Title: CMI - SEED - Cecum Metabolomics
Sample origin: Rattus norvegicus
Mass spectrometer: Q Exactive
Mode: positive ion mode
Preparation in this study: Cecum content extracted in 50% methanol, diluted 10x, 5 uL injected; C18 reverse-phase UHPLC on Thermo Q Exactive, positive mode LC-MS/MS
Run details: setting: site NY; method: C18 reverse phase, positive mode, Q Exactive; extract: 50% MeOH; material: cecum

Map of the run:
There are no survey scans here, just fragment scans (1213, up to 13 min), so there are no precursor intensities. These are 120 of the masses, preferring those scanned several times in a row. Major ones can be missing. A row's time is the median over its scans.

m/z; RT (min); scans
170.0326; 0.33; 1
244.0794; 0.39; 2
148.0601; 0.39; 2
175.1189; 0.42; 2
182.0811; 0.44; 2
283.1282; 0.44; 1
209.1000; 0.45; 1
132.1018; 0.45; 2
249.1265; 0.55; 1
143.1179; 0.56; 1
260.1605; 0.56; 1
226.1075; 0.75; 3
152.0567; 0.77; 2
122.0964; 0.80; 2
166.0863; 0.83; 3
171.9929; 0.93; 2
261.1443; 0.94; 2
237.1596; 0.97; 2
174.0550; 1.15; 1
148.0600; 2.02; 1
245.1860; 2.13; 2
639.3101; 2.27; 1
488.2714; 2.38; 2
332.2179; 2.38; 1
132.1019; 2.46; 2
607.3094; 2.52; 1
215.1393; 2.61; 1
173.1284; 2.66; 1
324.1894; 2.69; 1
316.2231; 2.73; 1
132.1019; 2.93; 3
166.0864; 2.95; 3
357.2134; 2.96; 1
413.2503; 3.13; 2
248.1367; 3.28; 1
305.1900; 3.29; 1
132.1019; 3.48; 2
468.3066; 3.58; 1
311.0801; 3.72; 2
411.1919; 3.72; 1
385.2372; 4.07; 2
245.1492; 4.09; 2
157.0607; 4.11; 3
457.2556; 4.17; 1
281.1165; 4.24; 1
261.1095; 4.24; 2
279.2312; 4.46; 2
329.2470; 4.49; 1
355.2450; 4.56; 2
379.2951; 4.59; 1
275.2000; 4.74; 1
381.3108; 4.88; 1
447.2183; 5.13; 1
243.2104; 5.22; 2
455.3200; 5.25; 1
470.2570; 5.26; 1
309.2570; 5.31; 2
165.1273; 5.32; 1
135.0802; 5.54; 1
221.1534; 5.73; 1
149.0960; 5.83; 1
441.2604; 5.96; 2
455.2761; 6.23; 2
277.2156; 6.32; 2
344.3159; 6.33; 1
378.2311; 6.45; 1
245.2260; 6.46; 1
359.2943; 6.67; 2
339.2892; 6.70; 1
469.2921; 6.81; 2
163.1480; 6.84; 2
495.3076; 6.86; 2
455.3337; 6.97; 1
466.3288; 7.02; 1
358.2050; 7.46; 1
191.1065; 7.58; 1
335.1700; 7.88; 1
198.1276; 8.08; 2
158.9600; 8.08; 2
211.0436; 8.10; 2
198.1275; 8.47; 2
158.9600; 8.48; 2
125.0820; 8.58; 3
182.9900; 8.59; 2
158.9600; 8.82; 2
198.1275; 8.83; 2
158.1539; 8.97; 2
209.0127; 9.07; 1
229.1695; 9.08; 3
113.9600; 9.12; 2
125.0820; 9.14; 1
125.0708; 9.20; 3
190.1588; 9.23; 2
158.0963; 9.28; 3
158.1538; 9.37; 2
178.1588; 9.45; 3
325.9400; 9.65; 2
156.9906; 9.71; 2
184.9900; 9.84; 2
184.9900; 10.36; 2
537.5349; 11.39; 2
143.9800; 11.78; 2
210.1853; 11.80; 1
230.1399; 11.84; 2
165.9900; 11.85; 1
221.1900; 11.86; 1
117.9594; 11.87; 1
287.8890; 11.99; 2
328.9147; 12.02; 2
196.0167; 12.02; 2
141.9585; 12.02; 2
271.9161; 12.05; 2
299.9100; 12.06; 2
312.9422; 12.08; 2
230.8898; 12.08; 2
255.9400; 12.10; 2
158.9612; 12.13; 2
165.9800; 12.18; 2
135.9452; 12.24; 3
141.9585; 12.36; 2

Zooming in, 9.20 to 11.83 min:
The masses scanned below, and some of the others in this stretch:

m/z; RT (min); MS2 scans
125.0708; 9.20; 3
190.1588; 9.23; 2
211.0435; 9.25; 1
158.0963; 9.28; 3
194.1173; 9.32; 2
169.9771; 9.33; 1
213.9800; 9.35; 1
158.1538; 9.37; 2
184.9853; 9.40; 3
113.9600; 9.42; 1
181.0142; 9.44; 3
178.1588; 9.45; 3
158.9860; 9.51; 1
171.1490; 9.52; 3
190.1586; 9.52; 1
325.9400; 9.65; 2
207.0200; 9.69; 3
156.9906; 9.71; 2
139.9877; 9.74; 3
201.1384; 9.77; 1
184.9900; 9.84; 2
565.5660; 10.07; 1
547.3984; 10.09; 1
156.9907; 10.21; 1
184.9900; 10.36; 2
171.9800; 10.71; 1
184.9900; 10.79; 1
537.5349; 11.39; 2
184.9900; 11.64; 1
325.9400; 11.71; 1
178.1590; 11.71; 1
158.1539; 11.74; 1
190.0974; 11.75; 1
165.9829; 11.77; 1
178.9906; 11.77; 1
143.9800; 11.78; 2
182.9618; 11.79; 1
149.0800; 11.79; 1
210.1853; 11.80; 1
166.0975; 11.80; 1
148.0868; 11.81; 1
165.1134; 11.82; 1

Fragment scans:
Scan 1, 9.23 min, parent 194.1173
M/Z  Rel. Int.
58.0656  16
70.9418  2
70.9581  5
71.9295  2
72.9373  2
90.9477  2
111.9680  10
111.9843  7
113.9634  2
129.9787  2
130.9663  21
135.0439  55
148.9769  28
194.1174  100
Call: Ion C11H16NO2+, likely [M]+ of C11H16NO2; structure open. (p = 0.73).
Peak assignments:
  194.1174 C11H16NO2+ precursor
  135.0439 C8H7O2+ loss of C3H9N
  58.0656 C3H8N+ loss of C8H8O2
Structure candidates for C11H16NO2 [M]+, most likely first:
  (4-carboxyphenyl)methyl-trimethylazanium, C[N+](C)(C)Cc1ccc(C(=O)O)cc1 0.53
  none of these 0.47

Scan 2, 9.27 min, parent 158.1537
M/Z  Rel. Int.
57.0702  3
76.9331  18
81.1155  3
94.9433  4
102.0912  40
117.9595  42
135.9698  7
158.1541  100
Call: Ion C9H20NO+, likely [M+H]+ of C9H19NO; structure open.

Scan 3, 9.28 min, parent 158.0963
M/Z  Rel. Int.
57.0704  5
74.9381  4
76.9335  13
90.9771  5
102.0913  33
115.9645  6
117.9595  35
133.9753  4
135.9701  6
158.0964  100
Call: Reads as inorganic or metal-containing ion. (p = 0.80)

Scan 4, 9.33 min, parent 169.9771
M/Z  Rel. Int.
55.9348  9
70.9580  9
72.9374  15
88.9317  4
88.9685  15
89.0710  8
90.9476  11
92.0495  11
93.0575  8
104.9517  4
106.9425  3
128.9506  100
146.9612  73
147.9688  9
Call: Reads as inorganic or metal-containing ion. (p = 0.80)

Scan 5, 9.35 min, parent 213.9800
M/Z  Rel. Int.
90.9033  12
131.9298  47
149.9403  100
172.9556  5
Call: Reads as inorganic or metal-containing ion. (p = 0.80)

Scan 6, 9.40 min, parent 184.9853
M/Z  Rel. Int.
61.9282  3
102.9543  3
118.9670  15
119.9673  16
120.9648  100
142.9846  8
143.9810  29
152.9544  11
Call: Reads as inorganic or metal-containing ion. (p = 0.80)

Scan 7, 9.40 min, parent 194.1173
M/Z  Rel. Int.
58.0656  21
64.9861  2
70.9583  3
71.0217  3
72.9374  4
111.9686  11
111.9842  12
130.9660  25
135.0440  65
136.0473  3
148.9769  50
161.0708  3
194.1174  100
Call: Ion C11H16NO2+, likely [M]+ of C11H16NO2; structure open.

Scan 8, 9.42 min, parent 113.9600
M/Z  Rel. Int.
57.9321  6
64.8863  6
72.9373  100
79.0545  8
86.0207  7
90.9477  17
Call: Reads as inorganic or metal-containing ion. (p = 0.80)

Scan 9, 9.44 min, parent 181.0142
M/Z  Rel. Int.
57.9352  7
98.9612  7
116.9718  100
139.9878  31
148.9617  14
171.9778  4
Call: Reads as inorganic or metal-containing ion. (p = 0.80)

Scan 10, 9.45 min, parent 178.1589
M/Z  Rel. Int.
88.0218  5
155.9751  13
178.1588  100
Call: Ion formula C12H20N+; adduct and structure open. This scan alone may not settle the call.

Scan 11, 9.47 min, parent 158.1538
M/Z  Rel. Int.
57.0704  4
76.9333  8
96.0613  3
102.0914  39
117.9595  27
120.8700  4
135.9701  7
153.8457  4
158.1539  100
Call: Ion C9H20NO+, likely [M+H]+ of C9H19NO; structure open. (p = 0.89).
Peak assignments:
  158.1539 C9H20NO+ precursor
  102.0914 C5H12NO+ loss of C4H8
  57.0704 C4H9+ loss of C5H11NO

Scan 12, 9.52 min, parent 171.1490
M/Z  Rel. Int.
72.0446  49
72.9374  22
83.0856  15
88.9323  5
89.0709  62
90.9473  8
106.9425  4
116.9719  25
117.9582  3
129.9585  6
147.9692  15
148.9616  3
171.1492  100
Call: Tentatively 3-Cyclohexyl-1,1-dimethylurea, CN(C)C(=O)NC1CCCCC1 (C9H18N2O, [M+H]+). (p = 0.58).
Peak assignments:
  171.1492 C9H19N2O+ precursor
  89.0709 C3H9N2O+ loss of C6H10
  83.0856 C6H11+ loss of C3H8N2O
  72.0446 C3H6NO+ loss of C6H13N
Structure candidates for C9H18N2O [M+H]+, most likely first:
  3-Cyclohexyl-1,1-dimethylurea, CN(C)C(=O)NC1CCCCC1 0.58
  none of these 0.42

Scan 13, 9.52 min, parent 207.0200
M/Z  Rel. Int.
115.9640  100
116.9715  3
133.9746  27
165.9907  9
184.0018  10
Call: Reads as inorganic or metal-containing ion. This scan alone may not settle the call. (p = 0.78)

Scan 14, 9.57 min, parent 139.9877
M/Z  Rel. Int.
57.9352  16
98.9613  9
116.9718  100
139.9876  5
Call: Reads as inorganic or metal-containing ion. (p = 0.80)

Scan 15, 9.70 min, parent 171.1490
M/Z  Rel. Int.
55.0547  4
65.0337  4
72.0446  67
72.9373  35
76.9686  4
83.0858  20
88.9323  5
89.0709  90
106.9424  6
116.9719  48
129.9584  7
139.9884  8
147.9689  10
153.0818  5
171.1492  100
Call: Tentatively 3-Cyclohexyl-1,1-dimethylurea, CN(C)C(=O)NC1CCCCC1 (C9H18N2O, [M+H]+). (p = 0.58).
Peak assignments:
  171.1492 C9H19N2O+ precursor
  89.0709 C3H9N2O+ loss of C6H10
  83.0858 C6H11+ loss of C3H8N2O
  72.0446 C3H6NO+ loss of C6H13N
  55.0547 C4H7+ loss of C5H12N2O
Structure candidates for C9H18N2O [M+H]+, most likely first:
  3-Cyclohexyl-1,1-dimethylurea, CN(C)C(=O)NC1CCCCC1 0.58
  none of these 0.42

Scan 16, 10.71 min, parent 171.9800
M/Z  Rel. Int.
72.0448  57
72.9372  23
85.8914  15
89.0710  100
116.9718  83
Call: No annotation.

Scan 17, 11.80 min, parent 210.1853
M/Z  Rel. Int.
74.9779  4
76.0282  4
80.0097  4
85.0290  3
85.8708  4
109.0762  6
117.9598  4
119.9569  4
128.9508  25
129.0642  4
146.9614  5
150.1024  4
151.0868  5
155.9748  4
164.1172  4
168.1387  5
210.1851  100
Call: Best ion formula, uncertain: C13H24NO+. This ion alone may not settle the call.

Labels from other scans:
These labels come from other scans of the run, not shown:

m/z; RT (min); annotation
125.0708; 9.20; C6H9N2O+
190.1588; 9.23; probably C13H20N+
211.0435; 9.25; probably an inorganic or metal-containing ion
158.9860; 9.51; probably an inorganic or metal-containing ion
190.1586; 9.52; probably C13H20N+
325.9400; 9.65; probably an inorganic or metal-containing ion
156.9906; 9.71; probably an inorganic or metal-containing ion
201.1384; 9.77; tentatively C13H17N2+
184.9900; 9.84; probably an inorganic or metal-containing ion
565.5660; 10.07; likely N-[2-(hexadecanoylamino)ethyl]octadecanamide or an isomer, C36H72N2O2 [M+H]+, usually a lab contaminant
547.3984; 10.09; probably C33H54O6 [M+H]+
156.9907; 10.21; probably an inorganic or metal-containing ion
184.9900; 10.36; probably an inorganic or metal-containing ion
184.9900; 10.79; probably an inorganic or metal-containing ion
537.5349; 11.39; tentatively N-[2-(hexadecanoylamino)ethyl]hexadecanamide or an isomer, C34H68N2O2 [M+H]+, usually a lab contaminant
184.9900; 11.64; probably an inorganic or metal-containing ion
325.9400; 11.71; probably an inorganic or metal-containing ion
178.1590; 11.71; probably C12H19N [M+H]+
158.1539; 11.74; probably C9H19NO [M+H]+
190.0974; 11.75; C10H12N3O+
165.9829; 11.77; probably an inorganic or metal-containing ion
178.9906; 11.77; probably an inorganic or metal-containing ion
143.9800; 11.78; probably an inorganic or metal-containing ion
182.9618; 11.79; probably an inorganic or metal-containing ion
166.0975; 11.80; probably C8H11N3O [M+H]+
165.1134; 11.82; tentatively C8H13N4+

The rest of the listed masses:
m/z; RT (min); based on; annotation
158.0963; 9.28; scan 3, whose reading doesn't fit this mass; not assigned
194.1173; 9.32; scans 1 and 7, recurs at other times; probably C11H16NO2 [M]+ (perhaps background, or a peak's tail)
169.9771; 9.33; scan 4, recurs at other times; probably an inorganic or metal-containing ion (perhaps background, or a peak's tail)
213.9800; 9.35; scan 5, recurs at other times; probably an inorganic or metal-containing ion (perhaps background, or a peak's tail)
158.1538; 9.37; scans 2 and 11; probably C9H19NO [M+H]+
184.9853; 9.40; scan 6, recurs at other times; probably an inorganic or metal-containing ion (perhaps background, or a peak's tail)
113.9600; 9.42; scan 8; probably an inorganic or metal-containing ion
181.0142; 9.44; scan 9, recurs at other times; probably an inorganic or metal-containing ion (perhaps background, or a peak's tail)
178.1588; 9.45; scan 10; probably C12H20N+
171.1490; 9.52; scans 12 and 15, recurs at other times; tentatively 3-Cyclohexyl-1,1-dimethylurea, C9H18N2O [M+H]+ (perhaps background, or a peak's tail)
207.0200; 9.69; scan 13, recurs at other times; probably an inorganic or metal-containing ion (perhaps background, or a peak's tail)
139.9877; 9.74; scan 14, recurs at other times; probably an inorganic or metal-containing ion (perhaps background, or a peak's tail)
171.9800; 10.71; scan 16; not assigned
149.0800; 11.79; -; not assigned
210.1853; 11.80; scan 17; tentatively C13H24NO+
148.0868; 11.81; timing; probably [M+H-H2O]+ of the molecule that gives 166.0975 (C8H11N3O)

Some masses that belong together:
- At 11.80 min, 2 masses probably come from one molecule, C8H11N3O: 166.0975 [M+H]+ and 148.0868 [M+H-H2O]+.